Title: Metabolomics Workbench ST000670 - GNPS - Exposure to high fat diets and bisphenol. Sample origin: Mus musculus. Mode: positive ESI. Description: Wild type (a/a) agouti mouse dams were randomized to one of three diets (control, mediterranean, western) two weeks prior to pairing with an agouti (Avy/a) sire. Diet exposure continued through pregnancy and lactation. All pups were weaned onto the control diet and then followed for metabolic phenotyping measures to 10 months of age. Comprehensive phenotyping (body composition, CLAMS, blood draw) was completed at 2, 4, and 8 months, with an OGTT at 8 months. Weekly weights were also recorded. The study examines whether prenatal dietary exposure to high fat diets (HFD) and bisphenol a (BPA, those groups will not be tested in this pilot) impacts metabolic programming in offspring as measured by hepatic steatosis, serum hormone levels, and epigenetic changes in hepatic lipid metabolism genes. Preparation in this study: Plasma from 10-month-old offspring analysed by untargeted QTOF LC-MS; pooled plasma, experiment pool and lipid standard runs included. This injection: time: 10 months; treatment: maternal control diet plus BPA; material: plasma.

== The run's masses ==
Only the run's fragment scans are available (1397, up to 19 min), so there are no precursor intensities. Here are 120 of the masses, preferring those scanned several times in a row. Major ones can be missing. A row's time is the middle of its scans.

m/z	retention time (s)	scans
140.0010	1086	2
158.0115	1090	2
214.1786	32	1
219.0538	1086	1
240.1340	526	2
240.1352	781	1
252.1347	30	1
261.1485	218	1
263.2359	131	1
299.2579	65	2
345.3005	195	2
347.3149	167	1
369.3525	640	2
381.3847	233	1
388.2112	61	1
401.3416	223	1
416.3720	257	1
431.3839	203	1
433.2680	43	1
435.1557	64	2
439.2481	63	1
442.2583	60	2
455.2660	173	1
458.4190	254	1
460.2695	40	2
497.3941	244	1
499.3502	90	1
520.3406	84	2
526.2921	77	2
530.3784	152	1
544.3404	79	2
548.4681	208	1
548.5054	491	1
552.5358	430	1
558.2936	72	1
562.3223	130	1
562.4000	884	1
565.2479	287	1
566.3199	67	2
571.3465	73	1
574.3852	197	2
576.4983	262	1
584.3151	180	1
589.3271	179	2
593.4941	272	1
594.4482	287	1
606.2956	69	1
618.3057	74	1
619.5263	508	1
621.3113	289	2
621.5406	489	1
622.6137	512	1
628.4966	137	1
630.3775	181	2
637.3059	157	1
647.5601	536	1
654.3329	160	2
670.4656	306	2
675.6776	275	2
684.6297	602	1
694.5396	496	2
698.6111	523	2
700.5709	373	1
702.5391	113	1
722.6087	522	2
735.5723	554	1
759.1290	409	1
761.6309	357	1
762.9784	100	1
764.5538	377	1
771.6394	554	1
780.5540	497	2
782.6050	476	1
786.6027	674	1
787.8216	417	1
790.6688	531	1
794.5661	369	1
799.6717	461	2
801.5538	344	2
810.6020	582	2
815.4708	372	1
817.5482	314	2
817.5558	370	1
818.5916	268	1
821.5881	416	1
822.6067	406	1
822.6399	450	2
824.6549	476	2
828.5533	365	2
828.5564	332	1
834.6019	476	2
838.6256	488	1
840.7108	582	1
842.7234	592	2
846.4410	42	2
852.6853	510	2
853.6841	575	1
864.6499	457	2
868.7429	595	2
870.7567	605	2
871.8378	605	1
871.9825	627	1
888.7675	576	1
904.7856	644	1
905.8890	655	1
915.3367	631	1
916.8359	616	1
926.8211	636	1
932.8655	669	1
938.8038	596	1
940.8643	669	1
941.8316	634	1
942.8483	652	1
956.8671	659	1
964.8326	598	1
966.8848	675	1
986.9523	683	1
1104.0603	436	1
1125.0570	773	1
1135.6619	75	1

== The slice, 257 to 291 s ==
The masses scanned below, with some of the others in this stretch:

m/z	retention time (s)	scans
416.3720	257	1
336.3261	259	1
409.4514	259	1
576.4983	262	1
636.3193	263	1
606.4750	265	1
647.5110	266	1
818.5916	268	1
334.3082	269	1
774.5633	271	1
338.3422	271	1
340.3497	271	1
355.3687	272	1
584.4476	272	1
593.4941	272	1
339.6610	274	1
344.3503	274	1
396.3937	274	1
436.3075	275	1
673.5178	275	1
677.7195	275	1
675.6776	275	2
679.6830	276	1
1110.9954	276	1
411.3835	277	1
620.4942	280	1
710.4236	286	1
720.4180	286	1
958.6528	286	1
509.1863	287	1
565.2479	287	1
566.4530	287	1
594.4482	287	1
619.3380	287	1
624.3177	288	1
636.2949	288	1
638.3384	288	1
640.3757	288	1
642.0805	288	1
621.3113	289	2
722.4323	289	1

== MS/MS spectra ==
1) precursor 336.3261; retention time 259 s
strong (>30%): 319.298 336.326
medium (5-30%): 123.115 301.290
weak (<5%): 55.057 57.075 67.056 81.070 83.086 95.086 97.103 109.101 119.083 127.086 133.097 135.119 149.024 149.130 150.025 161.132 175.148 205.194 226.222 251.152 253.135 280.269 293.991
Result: Ion formula probably C22H42NO+. A better scan would help confirm this.
Annotated peaks:
- 81.070 = C6H9+
- 83.086 = C6H11+
- 95.086 = C7H11+
- 109.101 = C8H13+
- 161.132 = C12H17+
- 175.148 = C13H19+
- 301.290 = C22H37+
- 319.298 = C22H39O+
- 336.326 = C22H42NO+ precursor

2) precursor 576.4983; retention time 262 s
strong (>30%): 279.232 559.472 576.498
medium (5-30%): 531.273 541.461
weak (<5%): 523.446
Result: C36H66NO4+; most likely C36H62O4 as [M+NH4]+. No structure assigned.
Annotated peaks:
- 279.232 = C18H31O2+
- 541.461 = C36H61O3+
- 559.472 = C36H63O4+
- 576.498 = C36H66NO4+ precursor

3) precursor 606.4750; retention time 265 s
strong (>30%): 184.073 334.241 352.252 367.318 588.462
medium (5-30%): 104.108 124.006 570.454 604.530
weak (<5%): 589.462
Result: Losses from the precursor: H2O to 588.462, 2 H2O to 570.454. Low-mass fragments fit 104.108 C5H14NO+.

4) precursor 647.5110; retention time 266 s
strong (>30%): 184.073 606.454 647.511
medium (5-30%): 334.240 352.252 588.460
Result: Fragments are those of a sphingomyelin. Mass fits SM 30:1;O2, C35H71N2O6P, as [M+H]+.
Annotated peaks:
- 184.073 = C5H15NO4P+
- 647.511 = C35H72N2O6P+ precursor

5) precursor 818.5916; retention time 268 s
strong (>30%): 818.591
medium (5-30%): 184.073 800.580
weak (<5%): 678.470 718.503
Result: C44H85NO10P+; most likely C44H84NO10P as [M+H]+. No structure assigned. Likely class: Glycerophospholipids.
Annotated peaks:
- 184.073 = C5H15NO4P+
- 678.470 = C35H69NO9P+
- 718.503 = C38H73NO9P+
- 800.580 = C44H83NO9P+
- 818.591 = C44H85NO10P+ precursor

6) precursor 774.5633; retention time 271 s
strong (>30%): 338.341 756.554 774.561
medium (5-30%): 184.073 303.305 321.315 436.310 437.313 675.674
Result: A weak lead: PC 34:2;O, C42H80NO9P, [M+H]+. A better scan would help confirm this.
Annotated peaks:
- 184.073 = C5H15NO4P+
- 303.305 = C22H39+
- 321.315 = C22H41O+
- 338.341 = C22H44NO+
- 436.310 = C26H45O3P+•
- 756.554 = C42H79NO8P+
- 774.561 = C42H81NO9P+ precursor

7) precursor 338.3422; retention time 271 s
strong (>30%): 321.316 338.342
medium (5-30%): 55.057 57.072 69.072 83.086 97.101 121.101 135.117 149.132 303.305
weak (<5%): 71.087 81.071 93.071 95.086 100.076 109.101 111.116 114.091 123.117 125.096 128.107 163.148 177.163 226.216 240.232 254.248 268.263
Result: The ion is C22H44NO+.
Annotated peaks:
- 81.071 = C6H9+
- 83.086 = C6H11+
- 93.071 = C7H9+
- 95.086 = C7H11+
- 97.101 = C7H13+
- 100.076 = C5H10NO+
- 109.101 = C8H13+
- 111.116 = C8H15+
- 114.091 = C6H12NO+
- 121.101 = C9H13+
- 123.117 = C9H15+
- 125.096 = C8H13O+
- 128.107 = C7H14NO+
- 135.117 = C10H15+
- 149.132 = C11H17+
- 163.148 = C12H19+
- 177.163 = C13H21+
- 226.216 = C14H28NO+
- 240.232 = C15H30NO+
- 254.248 = C16H32NO+
- 268.263 = C17H34NO+
- 303.305 = C22H39+
- 321.316 = C22H41O+
- 338.342 = C22H44NO+ precursor

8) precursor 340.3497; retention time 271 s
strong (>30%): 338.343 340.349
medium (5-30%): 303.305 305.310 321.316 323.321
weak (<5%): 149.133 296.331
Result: A weak lead: FA 22:1 amide, C22H43NO, [M+H]+. The selected precursor is its M+2 isotope peak.

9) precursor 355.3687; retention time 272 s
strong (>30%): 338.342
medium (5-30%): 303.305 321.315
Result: Ion formula probably C22H47N2O+.
Annotated peaks:
- 338.342 = C22H44NO+

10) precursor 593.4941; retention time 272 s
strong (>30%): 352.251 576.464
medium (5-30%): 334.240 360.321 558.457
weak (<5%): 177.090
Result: Tentatively Sulfobacin B, CC(C)CCCCCCCCCCCC(=O)NC(CS(=O)(=O)O)C(O)CCCCCCCCCCCC(C)C or a related isomer (C32H65NO5S, [M+NH4]+). Likely class: Fatty Acyls.
Annotated peaks:
- 334.240 = C17H36NO3S+
- 352.251 = C17H38NO4S+
- 558.457 = C32H64NO4S+
- 576.464 = C32H66NO5S+

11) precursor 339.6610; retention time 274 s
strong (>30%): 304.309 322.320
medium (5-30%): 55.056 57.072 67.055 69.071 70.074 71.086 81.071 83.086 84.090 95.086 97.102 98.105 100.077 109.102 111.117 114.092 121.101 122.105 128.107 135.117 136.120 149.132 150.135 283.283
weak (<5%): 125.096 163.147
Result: Low-mass fragments fit 135.117 C10H15+, 121.101 C9H13+, 111.117 C8H15+, 109.102 C8H13+, 97.102 C7H13+, 95.086 C7H11+, 83.086 C6H11+, 81.071 C6H9+, 71.086 C5H11+, 67.055 C5H7+.

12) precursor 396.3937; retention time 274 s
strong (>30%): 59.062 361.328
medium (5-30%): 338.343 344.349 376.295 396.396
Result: Ion formula probably C24H50N3O+. Another ion of the same compound would help confirm this. Much of the strong signal is not assigned to this ion.

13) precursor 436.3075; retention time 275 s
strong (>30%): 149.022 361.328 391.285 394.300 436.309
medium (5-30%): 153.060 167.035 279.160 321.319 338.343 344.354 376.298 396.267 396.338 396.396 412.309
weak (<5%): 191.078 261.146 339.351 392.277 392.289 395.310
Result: Ion formula probably C25H42NO5+. May be an in-source fragment.

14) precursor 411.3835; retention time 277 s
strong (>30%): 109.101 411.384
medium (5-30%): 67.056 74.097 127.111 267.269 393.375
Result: The ion is C26H51O3+. Likely class: Fatty Acyls. A better scan would help confirm this.
Annotated peaks:
- 109.101 = C8H13+
- 267.269 = C18H35O+
- 393.375 = C26H49O2+
- 411.384 = C26H51O3+ precursor

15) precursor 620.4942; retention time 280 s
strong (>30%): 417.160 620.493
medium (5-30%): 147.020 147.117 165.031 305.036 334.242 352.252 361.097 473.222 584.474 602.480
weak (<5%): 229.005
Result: C34H70NO6S+; most likely C34H69NO6S as [M+H]+. No structure assigned. Much of the strong signal is not assigned to this ion.

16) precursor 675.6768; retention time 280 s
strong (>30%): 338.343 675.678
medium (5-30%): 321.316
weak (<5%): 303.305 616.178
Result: The ion is C44H87N2O2+.
Annotated peaks:
- 303.305 = C22H39+
- 321.316 = C22H41O+
- 338.343 = C22H44NO+
- 675.678 = C44H87N2O2+ precursor

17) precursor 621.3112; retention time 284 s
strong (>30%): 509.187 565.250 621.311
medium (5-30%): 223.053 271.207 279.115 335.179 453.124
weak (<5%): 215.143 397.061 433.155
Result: C33H51O7P2+; most likely C33H50O7P2 as [M+H]+. No structure assigned. Likely class: Benzene and substituted derivatives.
Annotated peaks:
- 215.143 = C15H19O+
- 223.053 = C11H12O3P+
- 271.207 = C19H27O+
- 397.061 = C17H19O7P2+
- 433.155 = C19H31O7P2+
- 453.124 = C21H27O7P2+
- 509.187 = C25H35O7P2+
- 565.250 = C29H43O7P2+
- 621.311 = C33H51O7P2+ precursor

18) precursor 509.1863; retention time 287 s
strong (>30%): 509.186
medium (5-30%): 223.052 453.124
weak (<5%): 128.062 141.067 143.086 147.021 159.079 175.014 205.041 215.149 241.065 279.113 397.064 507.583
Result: Likely metal adduct ion.

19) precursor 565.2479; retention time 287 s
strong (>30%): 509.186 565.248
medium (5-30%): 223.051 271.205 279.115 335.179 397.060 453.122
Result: Ion formula probably C29H43O7P2+.
Annotated peaks:
- 223.051 = C11H12O3P+
- 271.205 = C19H27O+
- 279.115 = C15H20O3P+
- 397.060 = C17H19O7P2+
- 453.122 = C21H27O7P2+
- 509.186 = C25H35O7P2+
- 565.248 = C29H43O7P2+ precursor

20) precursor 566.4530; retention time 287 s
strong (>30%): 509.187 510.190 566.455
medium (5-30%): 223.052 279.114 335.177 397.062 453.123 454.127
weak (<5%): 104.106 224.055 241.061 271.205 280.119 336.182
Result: Ion formula probably C30H65NO6P+.

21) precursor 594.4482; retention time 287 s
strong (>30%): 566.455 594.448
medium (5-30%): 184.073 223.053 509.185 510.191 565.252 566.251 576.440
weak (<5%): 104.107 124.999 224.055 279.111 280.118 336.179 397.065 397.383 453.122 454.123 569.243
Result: Lipid: LPC 23:0 (C31H64NO7P, [M+H]+).
Annotated peaks:
- 104.107 = C5H14NO+
- 124.999 = C2H6O4P+
- 184.073 = C5H15NO4P+
- 397.383 = C29H49+
- 566.455 = C30H65NO6P+
- 576.440 = C31H63NO6P+
- 594.448 = C31H65NO7P+ precursor

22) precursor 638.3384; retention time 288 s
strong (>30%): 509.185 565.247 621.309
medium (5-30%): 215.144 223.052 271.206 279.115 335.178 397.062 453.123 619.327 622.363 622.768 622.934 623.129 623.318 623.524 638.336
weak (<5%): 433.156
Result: Appears at about the same time as scan 17, and together they fit one molecule, C33H50O7P2, as [M+H]+ there and [M+NH4]+ here. The ion is then C33H54NO7P2+.
Annotated peaks:
- 215.144 = C15H19O+
- 223.052 = C11H12O3P+
- 271.206 = C19H27O+
- 279.115 = C15H20O3P+
- 397.062 = C17H19O7P2+
- 433.156 = C19H31O7P2+
- 453.123 = C21H27O7P2+
- 509.185 = C25H35O7P2+
- 565.247 = C29H43O7P2+
- 621.309 = C33H51O7P2+
- 638.336 = C33H54NO7P2+ precursor
Ranked candidates for C33H50O7P2 [M+NH4]+:
- CC(C)(C)c1ccc(OP2OCC3(CO2)COP(=O)(Oc2ccc(C(C)(C)C)cc2C(C)(C)C)OC3)c(C(C)(C)C)c1: 0.39
- not listed: 0.61

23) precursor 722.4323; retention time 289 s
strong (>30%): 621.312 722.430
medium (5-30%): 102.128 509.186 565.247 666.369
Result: Losses from the precursor: C4H8 to 666.369. Low-mass fragments fit 102.128 C6H16N+.

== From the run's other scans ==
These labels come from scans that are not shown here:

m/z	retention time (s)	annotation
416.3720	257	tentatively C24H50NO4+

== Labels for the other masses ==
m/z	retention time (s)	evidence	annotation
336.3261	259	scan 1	tentatively C22H42NO+
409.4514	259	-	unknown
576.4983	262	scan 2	probably C36H62O4 [M+NH4]+
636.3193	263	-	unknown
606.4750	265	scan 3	unknown
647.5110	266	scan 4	SM 30:1;O2, C35H71N2O6P [M+H]+
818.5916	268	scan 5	probably C44H84NO10P [M+H]+
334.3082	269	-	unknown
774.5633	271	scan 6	tentatively PC 34:2;O, C42H80NO9P [M+H]+
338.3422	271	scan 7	C22H44NO+
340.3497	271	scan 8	perhaps an isotope peak of C22H44NO+
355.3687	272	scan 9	tentatively C22H47N2O+
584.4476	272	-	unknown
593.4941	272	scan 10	tentatively Sulfobacin B or an isomer, C32H65NO5S [M+NH4]+
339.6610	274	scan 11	unknown
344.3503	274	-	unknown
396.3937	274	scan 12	tentatively C24H50N3O+ (the spectrum may be mixed)
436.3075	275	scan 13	tentatively C25H42NO5+
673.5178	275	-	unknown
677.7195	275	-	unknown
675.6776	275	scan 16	C44H87N2O2+
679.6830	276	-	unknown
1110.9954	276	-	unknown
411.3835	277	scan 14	probably C26H51O3+
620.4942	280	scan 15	probably C34H69NO6S [M+H]+ (the spectrum may be mixed)
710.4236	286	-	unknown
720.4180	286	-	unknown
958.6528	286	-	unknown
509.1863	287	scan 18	probably a metal adduct ion
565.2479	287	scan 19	tentatively C29H43O7P2+
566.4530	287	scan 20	tentatively C30H65NO6P+
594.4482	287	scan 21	LPC 23:0, C31H64NO7P [M+H]+
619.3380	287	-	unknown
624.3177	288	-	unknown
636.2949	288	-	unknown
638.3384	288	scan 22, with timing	probably [M+NH4]+ of the molecule that gives 621.3113 (C33H50O7P2)
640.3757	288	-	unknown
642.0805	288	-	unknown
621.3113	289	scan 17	probably C33H50O7P2 [M+H]+
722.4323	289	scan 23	unknown

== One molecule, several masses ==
- At 289 s, 2 masses probably come from one molecule, C33H50O7P2: 621.3113 [M+H]+ and 638.3384 [M+NH4]+.